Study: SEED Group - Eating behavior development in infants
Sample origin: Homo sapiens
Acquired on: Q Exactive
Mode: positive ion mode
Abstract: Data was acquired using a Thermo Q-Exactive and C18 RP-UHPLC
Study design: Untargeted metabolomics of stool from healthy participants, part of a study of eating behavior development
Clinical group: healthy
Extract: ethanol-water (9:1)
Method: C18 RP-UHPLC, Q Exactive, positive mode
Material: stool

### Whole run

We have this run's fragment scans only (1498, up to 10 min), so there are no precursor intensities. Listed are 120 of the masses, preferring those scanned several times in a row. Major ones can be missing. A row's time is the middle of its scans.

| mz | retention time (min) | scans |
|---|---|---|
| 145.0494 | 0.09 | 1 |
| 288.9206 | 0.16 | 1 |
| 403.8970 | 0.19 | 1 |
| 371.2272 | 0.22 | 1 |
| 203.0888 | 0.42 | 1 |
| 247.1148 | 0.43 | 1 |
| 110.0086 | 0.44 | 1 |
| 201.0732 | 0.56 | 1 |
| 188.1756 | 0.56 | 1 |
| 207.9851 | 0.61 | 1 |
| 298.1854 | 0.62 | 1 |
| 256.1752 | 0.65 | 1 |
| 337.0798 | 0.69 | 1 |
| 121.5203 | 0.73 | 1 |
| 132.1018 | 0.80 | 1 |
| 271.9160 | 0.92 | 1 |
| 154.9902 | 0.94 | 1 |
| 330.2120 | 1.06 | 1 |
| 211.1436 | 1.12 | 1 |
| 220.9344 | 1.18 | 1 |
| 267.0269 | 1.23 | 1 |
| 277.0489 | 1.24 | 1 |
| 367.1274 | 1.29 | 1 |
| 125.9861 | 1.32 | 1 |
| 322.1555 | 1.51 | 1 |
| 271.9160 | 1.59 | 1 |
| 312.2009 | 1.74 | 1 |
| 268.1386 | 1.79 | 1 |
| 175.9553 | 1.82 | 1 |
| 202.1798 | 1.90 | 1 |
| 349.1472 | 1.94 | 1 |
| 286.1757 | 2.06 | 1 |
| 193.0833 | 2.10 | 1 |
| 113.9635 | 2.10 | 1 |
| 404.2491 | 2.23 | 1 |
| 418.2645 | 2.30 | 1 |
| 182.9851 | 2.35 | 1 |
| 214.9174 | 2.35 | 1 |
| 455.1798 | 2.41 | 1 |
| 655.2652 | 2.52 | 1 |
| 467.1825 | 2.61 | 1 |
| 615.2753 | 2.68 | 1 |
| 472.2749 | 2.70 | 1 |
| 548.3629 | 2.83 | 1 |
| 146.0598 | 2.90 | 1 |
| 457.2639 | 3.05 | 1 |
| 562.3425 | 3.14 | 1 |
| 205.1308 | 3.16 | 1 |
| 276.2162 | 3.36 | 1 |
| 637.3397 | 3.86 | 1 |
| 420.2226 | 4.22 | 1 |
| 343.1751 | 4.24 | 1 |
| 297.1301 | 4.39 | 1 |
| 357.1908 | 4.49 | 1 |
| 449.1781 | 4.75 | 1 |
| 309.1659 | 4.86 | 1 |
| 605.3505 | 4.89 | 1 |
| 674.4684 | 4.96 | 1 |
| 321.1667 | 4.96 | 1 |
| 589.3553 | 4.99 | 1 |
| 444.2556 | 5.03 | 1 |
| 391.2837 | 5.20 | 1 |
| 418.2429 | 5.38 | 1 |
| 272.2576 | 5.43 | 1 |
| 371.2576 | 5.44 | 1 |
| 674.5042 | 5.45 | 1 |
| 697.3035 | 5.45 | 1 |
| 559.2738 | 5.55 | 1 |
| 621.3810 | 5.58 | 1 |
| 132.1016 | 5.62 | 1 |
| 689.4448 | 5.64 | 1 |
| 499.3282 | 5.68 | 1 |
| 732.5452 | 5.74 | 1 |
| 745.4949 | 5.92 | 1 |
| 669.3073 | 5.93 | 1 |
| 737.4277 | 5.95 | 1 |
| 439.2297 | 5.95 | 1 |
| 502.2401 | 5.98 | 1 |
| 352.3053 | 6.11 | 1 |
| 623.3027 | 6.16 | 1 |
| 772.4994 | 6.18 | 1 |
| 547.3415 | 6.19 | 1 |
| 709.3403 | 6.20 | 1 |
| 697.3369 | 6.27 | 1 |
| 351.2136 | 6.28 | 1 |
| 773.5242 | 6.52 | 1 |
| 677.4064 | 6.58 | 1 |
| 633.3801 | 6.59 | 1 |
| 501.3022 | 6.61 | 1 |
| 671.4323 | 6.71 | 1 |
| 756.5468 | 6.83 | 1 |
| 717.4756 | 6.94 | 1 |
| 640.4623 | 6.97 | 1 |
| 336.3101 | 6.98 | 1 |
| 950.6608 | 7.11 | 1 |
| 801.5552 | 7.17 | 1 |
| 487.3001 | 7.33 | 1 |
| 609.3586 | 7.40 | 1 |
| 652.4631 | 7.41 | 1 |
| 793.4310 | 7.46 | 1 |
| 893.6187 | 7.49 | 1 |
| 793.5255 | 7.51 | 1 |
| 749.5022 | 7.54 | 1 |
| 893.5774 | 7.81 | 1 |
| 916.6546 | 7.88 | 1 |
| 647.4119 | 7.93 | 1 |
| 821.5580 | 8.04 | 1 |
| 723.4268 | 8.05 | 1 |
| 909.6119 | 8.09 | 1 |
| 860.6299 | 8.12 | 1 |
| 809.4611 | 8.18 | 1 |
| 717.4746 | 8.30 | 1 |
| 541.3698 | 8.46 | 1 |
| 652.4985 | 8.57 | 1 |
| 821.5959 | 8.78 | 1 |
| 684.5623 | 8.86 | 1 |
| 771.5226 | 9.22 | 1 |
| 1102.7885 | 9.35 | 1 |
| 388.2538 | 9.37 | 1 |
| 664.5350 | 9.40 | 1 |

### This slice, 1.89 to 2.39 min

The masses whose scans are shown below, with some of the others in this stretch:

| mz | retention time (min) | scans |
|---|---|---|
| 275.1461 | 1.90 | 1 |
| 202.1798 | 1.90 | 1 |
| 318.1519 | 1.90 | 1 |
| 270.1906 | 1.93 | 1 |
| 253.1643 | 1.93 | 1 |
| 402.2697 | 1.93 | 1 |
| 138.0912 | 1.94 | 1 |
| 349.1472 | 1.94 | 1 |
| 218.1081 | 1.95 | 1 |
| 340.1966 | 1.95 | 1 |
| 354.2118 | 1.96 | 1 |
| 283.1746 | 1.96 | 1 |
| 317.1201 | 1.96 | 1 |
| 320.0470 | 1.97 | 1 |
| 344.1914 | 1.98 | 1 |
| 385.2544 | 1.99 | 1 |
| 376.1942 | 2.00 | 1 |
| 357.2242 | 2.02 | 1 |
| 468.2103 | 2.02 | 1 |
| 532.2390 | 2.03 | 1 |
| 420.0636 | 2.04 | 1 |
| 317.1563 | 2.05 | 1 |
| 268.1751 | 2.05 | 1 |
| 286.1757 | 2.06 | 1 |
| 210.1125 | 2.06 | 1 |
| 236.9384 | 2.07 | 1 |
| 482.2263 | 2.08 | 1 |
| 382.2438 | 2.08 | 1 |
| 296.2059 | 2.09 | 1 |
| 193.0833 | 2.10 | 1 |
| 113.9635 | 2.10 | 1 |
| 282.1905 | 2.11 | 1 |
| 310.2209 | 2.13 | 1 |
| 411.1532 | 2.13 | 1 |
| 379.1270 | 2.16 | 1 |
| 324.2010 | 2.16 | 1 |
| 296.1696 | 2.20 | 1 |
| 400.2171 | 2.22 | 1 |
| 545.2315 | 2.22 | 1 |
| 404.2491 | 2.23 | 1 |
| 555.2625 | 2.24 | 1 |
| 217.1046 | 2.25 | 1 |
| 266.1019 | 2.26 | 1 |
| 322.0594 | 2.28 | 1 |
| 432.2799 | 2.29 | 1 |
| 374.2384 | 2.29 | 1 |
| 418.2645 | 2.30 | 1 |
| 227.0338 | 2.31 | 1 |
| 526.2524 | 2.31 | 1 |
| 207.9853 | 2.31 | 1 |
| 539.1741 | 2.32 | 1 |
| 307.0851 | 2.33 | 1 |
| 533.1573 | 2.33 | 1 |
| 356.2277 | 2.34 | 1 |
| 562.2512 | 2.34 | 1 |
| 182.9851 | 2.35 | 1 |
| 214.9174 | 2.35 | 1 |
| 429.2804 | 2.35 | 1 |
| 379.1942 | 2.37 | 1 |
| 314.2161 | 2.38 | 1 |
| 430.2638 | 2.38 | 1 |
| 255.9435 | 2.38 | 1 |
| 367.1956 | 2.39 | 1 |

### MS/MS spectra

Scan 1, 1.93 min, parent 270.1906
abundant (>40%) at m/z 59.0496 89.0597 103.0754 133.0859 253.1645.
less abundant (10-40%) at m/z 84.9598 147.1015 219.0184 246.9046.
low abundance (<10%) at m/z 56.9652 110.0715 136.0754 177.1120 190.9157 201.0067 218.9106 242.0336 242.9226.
[M+NH4]+ of C11H24O6: 2,5,8,11,14-Pentaoxahexadecan-16-ol, COCCOCCOCCOCCOCCO. (p = 0.91). Class: Organooxygen compounds.
Fragment ions:
m/z 253.1645 C11H25O6+ loss of NH3
m/z 177.1120 C8H17O4+
m/z 147.1015 C7H15O3+
m/z 103.0754 C5H11O2+
m/z 89.0597 C4H9O2+
m/z 59.0496 C3H7O+
Possible structures for C11H24O6 [M+NH4]+ (probability):
2,5,8,11,14-Pentaoxahexadecan-16-ol, COCCOCCOCCOCCOCCO, p=91%
something else, p=9%

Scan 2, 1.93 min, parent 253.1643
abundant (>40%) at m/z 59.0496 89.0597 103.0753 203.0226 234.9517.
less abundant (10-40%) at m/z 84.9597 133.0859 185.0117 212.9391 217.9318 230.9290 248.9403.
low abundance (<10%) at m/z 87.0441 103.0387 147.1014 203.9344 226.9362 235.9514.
Elutes with scan 1, and together they fit one molecule, C11H24O6, as [M+NH4]+ there and [M+H]+ here. So this ion is probably C11H25O6+.

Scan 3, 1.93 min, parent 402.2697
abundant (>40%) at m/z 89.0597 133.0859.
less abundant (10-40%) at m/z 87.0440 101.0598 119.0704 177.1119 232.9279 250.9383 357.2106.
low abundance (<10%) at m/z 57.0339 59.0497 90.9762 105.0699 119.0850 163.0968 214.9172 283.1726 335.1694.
Tentatively COCCOCCOCCOCCOCCOCCOCCOCCO (C17H36O9, [M+NH4]+). This scan alone may not settle the call. (p = 0.51).
Fragment ions:
m/z 357.2106 C15H33O9+ loss of C2H7N
m/z 177.1119 C8H17O4+
m/z 163.0968 C7H15O4+
m/z 119.0704 C5H11O3+
m/z 101.0598 C5H9O2+
m/z 89.0597 C4H9O2+
m/z 87.0440 C4H7O2+
Possible structures for C17H36O9 [M+NH4]+ (probability):
COCCOCCOCCOCCOCCOCCOCCOCCO, p=51%
something else, p=49%

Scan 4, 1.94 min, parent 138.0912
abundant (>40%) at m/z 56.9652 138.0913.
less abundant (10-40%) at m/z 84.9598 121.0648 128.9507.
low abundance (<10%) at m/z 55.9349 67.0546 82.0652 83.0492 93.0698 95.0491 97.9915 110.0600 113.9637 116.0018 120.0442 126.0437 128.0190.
Ion formula C8H12NO+; adduct and structure open. Much of the strong signal is not assigned to this ion.

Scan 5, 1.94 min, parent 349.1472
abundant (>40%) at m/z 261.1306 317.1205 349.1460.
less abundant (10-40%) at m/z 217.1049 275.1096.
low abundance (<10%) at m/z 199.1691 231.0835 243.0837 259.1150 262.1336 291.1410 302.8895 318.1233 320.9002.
Likely formula C13H26O9 ([M+Na]+, ion C13H26NaO9+). This ion alone may not settle the call. (p = 0.77).
Fragment ions:
m/z 349.1460 precursor
m/z 317.1205 C12H22NaO8+ loss of CH4O
m/z 291.1410 C11H24NaO7+ loss of C2H2O2
m/z 275.1096 C10H20NaO7+ loss of C3H6O2
m/z 261.1306 C10H22NaO6+ loss of C3H4O3
m/z 259.1150 C10H20NaO6+ loss of C3H6O3
m/z 231.0835 C8H16NaO6+
m/z 217.1049 C8H18NaO5+

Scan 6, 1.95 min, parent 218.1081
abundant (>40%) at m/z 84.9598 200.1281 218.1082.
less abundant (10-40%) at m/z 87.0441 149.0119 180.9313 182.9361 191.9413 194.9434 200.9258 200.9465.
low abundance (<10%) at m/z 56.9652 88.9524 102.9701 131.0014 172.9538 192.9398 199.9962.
Formula: undetermined. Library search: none.

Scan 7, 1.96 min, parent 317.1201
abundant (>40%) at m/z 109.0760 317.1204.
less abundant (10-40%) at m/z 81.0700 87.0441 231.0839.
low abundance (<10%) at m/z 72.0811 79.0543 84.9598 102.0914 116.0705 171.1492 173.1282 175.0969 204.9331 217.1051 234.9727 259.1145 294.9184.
Likely formula C12H22O8 ([M+Na]+, ion C12H22NaO8+). (p = 0.87). Class: Carboxylic acids and derivatives. This scan alone may not settle the call.
Fragment ions:
m/z 317.1204 precursor
m/z 231.0839 C8H16NaO6+ loss of C4H6O2
m/z 217.1051 C8H18NaO5+
m/z 175.0969 C8H15O4+
m/z 87.0441 C4H7O2+
m/z 81.0700 C6H9+
m/z 79.0543 C6H7+

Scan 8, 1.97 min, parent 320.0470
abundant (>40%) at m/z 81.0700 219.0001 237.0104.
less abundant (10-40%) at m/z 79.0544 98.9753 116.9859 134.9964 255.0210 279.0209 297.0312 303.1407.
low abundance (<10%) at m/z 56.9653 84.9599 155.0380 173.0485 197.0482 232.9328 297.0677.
Fragments with one fitting formula: 81.0700 C6H9+, 79.0544 C6H7+. Formula: undetermined. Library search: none.

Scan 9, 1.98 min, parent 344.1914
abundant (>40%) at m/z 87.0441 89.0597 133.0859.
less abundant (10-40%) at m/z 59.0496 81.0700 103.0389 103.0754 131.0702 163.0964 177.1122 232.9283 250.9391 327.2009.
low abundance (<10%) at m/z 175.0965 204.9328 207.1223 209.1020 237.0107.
Comes out with scan 5, and together they fit one molecule, C13H26O9, as [M+Na]+ there and [M+NH4]+ here. The ion is then C13H30NO9+.
Fragment ions:
m/z 209.1020 C8H17O6+
m/z 207.1223 C9H19O5+
m/z 177.1122 C8H17O4+
m/z 175.0965 C8H15O4+
m/z 163.0964 C7H15O4+
m/z 131.0702 C6H11O3+
m/z 103.0754 C5H11O2+
m/z 103.0389 C4H7O3+
m/z 89.0597 C4H9O2+
m/z 87.0441 C4H7O2+
m/z 81.0700 C6H9+
m/z 59.0496 C3H7O+

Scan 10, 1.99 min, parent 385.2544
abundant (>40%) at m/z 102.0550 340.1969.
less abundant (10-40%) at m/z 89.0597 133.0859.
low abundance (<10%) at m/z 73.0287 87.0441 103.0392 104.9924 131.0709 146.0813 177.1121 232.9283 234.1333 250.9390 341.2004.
Tentative composition C16H37N2O8+. This ion alone may not settle the call. (p = 0.63).
Fragment ions:
m/z 340.1969 C14H30NO8+ loss of C2H7N
m/z 102.0550 C4H8NO2+
m/z 89.0597 C4H9O2+
m/z 87.0441 C4H7O2+
m/z 73.0287 C3H5O2+

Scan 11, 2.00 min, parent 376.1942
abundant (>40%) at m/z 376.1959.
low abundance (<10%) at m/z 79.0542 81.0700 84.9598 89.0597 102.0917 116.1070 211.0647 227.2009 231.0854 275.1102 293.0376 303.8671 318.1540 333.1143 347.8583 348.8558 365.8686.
Ion formula C15H31NNaO8+; adduct and structure open. This ion alone may not settle the call.

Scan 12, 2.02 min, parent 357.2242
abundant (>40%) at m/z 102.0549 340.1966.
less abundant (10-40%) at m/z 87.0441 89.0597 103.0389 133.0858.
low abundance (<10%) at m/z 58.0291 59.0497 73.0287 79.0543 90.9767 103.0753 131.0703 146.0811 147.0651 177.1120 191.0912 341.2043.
Mass differences fit NH3 to 340.1966. Fragments with one fitting formula: 103.0389 C4H7O3+, 102.0549 C4H8NO2+, 89.0597 C4H9O2+, 87.0441 C4H7O2+, 79.0543 C6H7+. Tentative formulas, best first: C14H33N2O8+, score 0.10. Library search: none.

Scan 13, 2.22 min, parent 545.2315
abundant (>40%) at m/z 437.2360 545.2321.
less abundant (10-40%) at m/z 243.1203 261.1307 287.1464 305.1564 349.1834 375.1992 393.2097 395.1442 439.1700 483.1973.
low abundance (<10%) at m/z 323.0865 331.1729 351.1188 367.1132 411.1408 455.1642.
Tentative formulas, best first: C28H37N2O7S+, score 0.23. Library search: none.

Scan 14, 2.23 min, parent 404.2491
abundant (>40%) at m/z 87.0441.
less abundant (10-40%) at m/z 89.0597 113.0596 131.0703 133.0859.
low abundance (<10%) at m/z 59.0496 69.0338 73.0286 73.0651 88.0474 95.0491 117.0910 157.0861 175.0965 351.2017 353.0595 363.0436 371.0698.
Tentative composition C16H38NO10+. This ion alone may not settle the call. (p = 0.90).
Fragment ions:
m/z 175.0965 C8H15O4+
m/z 131.0703 C6H11O3+
m/z 113.0596 C6H9O2+
m/z 89.0597 C4H9O2+
m/z 87.0441 C4H7O2+
m/z 73.0286 C3H5O2+

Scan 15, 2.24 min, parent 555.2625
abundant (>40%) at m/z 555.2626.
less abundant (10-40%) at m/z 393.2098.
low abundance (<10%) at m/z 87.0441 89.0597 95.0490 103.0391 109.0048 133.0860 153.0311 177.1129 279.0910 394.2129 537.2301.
Likely formula C22H44O14 ([M+Na]+, ion C22H44NaO14+). (p = 0.75).
Fragment ions:
m/z 555.2626 precursor
m/z 393.2098 C16H34NaO9+
m/z 103.0391 C4H7O3+
m/z 89.0597 C4H9O2+
m/z 87.0441 C4H7O2+
Possible structures for C22H44O14 [M+Na]+ (probability):
OCCOCCOCCOCCOCCOCCOCCOCCOC1OC(CO)C(O)C(O)C1O (in silico), p=18%
something else, p=82%

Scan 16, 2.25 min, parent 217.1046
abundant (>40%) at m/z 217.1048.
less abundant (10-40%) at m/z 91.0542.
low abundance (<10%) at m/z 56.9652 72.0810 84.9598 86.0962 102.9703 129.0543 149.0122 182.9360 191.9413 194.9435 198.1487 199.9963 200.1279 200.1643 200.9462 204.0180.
Likely inorganic or metal-containing ion. (p = 0.80)

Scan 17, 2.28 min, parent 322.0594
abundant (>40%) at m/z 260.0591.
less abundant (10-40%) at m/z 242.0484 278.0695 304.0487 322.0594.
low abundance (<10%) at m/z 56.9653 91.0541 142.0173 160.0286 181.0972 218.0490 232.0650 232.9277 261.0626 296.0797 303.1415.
Mass differences fit H2O to 304.0487, CO2 to 278.0695. Formula: undetermined. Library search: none.

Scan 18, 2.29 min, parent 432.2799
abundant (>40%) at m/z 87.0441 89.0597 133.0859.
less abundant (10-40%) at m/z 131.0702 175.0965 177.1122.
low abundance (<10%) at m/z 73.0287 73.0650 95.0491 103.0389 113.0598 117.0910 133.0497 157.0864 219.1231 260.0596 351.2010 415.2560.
Tentatively Nonaethylene glycol, OCCOCCOCCOCCOCCOCCOCCOCCOCCO (C18H38O10, [M+NH4]+). (p = 0.61). Class: Organooxygen compounds.
Fragment ions:
m/z 351.2010 C16H31O8+
m/z 177.1122 C8H17O4+
m/z 175.0965 C8H15O4+
m/z 157.0864 C8H13O3+
m/z 131.0702 C6H11O3+
m/z 113.0598 C6H9O2+
m/z 89.0597 C4H9O2+
m/z 87.0441 C4H7O2+
m/z 73.0287 C3H5O2+
Possible structures for C18H38O10 [M+NH4]+ (probability):
Nonaethylene glycol, OCCOCCOCCOCCOCCOCCOCCOCCOCCO, p=61%
CCOC(O)COCCOCCOCCOCCOCCOCCOCCO, p=4%
something else, p=35%

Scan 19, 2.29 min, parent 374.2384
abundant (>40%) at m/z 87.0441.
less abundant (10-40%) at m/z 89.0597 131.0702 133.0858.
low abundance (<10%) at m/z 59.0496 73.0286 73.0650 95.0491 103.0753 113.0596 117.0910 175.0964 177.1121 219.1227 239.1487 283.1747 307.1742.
Tentative composition C15H36NO9+. (p = 0.66).
Fragment ions:
m/z 239.1487 C10H23O6+
m/z 177.1121 C8H17O4+
m/z 175.0964 C8H15O4+
m/z 131.0702 C6H11O3+
m/z 113.0596 C6H9O2+
m/z 89.0597 C4H9O2+
m/z 87.0441 C4H7O2+
Possible structures for C15H32O9 [M+NH4]+ (probability):
COC(O)COCCOCCOCCOCCOCCOCCO, p=41%
something else, p=59%

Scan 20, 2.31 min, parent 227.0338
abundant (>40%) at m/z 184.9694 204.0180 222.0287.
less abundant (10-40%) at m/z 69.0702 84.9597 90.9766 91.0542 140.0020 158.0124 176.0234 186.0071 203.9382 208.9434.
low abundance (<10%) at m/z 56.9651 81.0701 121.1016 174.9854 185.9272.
Likely metal adduct ion. This scan alone may not settle the call. (p = 0.82)

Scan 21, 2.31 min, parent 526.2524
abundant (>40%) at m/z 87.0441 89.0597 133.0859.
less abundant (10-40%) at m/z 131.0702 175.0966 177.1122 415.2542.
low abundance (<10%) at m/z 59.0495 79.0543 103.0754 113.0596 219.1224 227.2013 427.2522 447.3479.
Fragments with one fitting formula: 103.0754 C5H11O2+, 89.0597 C4H9O2+, 87.0441 C4H7O2+, 59.0495 C3H7O+. Formula: undetermined. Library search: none.

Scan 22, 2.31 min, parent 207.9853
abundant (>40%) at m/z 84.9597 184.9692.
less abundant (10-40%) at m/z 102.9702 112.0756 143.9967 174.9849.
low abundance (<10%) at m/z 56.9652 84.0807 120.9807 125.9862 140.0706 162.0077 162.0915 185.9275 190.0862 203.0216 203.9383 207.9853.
Likely inorganic or metal-containing ion. (p = 0.80)

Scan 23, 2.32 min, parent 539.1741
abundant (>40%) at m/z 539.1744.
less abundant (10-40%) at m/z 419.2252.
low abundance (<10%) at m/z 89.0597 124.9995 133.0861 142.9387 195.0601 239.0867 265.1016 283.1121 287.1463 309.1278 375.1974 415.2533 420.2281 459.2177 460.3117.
Fragments with one fitting formula: 89.0597 C4H9O2+. Formula: undetermined. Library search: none.

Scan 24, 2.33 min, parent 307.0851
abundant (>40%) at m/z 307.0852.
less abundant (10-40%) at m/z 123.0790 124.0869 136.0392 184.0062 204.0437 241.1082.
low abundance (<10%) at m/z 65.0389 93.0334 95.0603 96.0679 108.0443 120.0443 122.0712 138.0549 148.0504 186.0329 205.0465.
[M+H]+ of C13H14N4O3S, probably Cc1cc(C)nc(NS(=O)(=O)c2ccc(NC=O)cc2)n1. (p = 0.73). Class: Benzene and substituted derivatives.
Fragment ions:
m/z 307.0852 precursor
m/z 241.1082 C13H13N4O+ loss of H2O2S
m/z 204.0437 C6H10N3O3S+
m/z 184.0062 C7H6NO3S+
m/z 148.0504 C7H6N3O+
m/z 138.0549 C7H8NO2+
m/z 136.0392 C7H6NO2+
m/z 124.0869 C6H10N3+
m/z 123.0790 C6H9N3+•
m/z 122.0712 C6H8N3+
m/z 120.0443 C7H6NO+
m/z 108.0443 C6H6NO+
m/z 93.0334 C6H5O+
m/z 65.0389 C5H5+
Possible structures for C13H14N4O3S [M+H]+ (probability):
Cc1cc(C)nc(NS(=O)(=O)c2ccc(NC=O)cc2)n1, p=73%
something else, p=27%

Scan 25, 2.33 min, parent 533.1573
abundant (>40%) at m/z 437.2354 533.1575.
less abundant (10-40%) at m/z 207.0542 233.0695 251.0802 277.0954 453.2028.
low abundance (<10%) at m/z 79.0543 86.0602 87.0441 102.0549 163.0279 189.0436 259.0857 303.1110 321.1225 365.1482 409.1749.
Mass differences fit SO3 to 453.2028. Fragments with one fitting formula: 102.0549 C4H8NO2+, 87.0441 C4H7O2+. Formula: undetermined. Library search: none.

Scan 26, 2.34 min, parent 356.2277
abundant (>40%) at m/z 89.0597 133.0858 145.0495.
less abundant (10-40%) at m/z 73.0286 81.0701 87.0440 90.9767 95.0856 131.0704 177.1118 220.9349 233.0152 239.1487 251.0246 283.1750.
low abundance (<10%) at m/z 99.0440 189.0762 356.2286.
Tentative composition C15H34NO8+. This ion alone may not settle the call. (p = 0.76).
Fragment ions:
m/z 356.2286 precursor
m/z 283.1750 C12H27O7+ loss of C3H7NO
m/z 239.1487 C10H23O6+
m/z 189.0762 C8H13O5+
m/z 177.1118 C8H17O4+
m/z 145.0495 C6H9O4+
m/z 131.0704 C6H11O3+
m/z 99.0440 C5H7O2+
m/z 95.0856 C7H11+
m/z 89.0597 C4H9O2+
m/z 87.0440 C4H7O2+
m/z 81.0701 C6H9+
m/z 73.0286 C3H5O2+

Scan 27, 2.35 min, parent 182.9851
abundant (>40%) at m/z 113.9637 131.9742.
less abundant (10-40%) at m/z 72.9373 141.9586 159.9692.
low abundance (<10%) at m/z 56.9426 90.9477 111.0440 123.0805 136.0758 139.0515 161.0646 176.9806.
Likely inorganic or metal-containing ion. (p = 0.80)

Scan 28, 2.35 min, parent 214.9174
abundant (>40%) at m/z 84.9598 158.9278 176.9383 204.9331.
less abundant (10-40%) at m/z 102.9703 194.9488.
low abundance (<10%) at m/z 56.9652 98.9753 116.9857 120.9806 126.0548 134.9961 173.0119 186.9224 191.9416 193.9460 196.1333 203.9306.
Likely inorganic or metal-containing ion. (p = 0.80)

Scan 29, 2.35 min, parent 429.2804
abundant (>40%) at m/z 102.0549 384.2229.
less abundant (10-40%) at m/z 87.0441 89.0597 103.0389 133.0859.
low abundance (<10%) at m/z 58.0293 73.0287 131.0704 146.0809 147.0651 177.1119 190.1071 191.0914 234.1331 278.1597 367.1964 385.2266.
Tentative composition C18H41N2O9+. This ion alone may not settle the call. (p = 0.83).
Fragment ions:
m/z 384.2229 C16H34NO9+ loss of C2H7N
m/z 177.1119 C8H17O4+
m/z 147.0651 C6H11O4+
m/z 131.0704 C6H11O3+
m/z 103.0389 C4H7O3+
m/z 102.0549 C4H8NO2+
m/z 89.0597 C4H9O2+
m/z 87.0441 C4H7O2+
m/z 73.0287 C3H5O2+

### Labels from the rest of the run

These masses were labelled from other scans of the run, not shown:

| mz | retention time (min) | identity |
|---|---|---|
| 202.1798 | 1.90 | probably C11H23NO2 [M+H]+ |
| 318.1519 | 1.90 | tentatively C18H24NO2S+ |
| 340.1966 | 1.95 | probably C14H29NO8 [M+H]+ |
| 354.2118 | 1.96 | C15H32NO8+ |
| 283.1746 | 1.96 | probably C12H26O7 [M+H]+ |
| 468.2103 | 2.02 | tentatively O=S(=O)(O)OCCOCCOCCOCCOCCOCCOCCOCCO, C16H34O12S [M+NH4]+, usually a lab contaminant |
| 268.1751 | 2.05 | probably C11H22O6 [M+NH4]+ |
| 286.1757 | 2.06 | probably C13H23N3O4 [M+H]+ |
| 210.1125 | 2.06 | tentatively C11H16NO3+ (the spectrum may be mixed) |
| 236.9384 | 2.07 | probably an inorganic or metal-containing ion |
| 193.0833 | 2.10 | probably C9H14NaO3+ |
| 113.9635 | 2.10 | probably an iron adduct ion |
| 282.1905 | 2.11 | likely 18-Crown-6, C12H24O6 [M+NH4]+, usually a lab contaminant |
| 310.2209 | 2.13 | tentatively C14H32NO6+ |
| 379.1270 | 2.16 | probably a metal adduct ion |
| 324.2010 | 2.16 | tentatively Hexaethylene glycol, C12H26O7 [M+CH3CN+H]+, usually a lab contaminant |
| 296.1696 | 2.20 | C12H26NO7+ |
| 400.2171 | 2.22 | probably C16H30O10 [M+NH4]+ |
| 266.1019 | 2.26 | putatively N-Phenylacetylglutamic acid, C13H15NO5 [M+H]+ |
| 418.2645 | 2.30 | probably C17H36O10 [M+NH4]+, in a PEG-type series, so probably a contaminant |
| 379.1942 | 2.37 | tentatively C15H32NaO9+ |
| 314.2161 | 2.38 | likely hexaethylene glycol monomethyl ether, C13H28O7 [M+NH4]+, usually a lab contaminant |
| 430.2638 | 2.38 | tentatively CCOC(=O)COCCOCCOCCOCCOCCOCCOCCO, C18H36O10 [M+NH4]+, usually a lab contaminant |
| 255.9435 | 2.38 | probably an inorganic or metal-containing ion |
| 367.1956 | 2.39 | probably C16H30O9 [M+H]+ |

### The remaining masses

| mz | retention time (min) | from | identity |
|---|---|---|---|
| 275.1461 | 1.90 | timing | probably [M+Na]+ of the molecule that gives 270.1906 (2,5,8,11,14-Pentaoxahexadecan-16-ol), usually a lab contaminant |
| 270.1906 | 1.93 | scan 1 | 2,5,8,11,14-Pentaoxahexadecan-16-ol, C11H24O6 [M+NH4]+, usually a lab contaminant |
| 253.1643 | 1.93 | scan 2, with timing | probably [M+H]+ of the molecule that gives 270.1906 (2,5,8,11,14-Pentaoxahexadecan-16-ol), usually a lab contaminant |
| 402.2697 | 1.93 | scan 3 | tentatively COCCOCCOCCOCCOCCOCCOCCOCCO, C17H36O9 [M+NH4]+, usually a lab contaminant |
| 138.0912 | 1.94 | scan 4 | probably C8H12NO+ (the spectrum may be mixed) |
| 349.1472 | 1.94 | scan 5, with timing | probably [M+Na]+ of the molecule that gives 344.1914 (C13H26O9) |
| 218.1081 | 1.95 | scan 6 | unknown |
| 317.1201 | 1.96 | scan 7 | probably C12H22O8 [M+Na]+ |
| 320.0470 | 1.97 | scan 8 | unknown |
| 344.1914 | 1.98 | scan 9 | probably C13H26O9 [M+NH4]+ |
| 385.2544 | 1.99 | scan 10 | tentatively C16H37N2O8+ |
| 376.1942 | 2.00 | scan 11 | probably C15H31NNaO8+ |
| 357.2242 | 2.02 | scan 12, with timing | probably [M+NH4]+ of the molecule that gives 340.1966 (C14H29NO8) |
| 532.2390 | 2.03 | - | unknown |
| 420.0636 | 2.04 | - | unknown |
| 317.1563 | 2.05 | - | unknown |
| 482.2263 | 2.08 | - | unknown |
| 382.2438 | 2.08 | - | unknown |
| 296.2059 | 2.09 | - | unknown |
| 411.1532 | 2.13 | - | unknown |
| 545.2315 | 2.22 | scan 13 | unknown |
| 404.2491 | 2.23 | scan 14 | tentatively C16H38NO10+, in a PEG-type series, so probably a contaminant |
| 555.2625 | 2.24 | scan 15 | probably C22H44O14 [M+Na]+ |
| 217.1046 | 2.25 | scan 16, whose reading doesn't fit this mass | unknown |
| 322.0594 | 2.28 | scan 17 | unknown |
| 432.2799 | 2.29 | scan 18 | tentatively Nonaethylene glycol, C18H38O10 [M+NH4]+, usually a lab contaminant |
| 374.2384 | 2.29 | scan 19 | tentatively C15H36NO9+, in a PEG-type series, so probably a contaminant |
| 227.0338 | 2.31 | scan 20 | probably a metal adduct ion |
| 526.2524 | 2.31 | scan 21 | unknown |
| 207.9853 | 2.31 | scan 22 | probably an inorganic or metal-containing ion |
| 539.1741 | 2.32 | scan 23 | unknown |
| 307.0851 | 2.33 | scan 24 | likely Cc1cc(C)nc(NS(=O)(=O)c2ccc(NC=O)cc2)n1, C13H14N4O3S [M+H]+ |
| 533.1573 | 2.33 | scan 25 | unknown |
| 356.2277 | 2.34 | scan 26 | tentatively C15H34NO8+ |
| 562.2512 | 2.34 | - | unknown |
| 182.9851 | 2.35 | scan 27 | probably an inorganic or metal-containing ion |
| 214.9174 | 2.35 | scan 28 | probably an inorganic or metal-containing ion |
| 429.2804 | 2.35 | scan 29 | tentatively C18H41N2O9+ |

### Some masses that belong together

- At 1.93 min, 3 masses probably come from one molecule, 2,5,8,11,14-Pentaoxahexadecan-16-ol (C11H24O6), usually a lab contaminant: 270.1906 [M+NH4]+, 253.1643 [M+H]+ and 275.1461 [M+Na]+.
- At 1.95 min, 2 masses probably come from one molecule, C14H29NO8: 340.1966 [M+H]+ and 357.2242 [M+NH4]+.
- At 1.98 min, 2 masses probably come from one molecule, C13H26O9: 344.1914 [M+NH4]+ and 349.1472 [M+Na]+.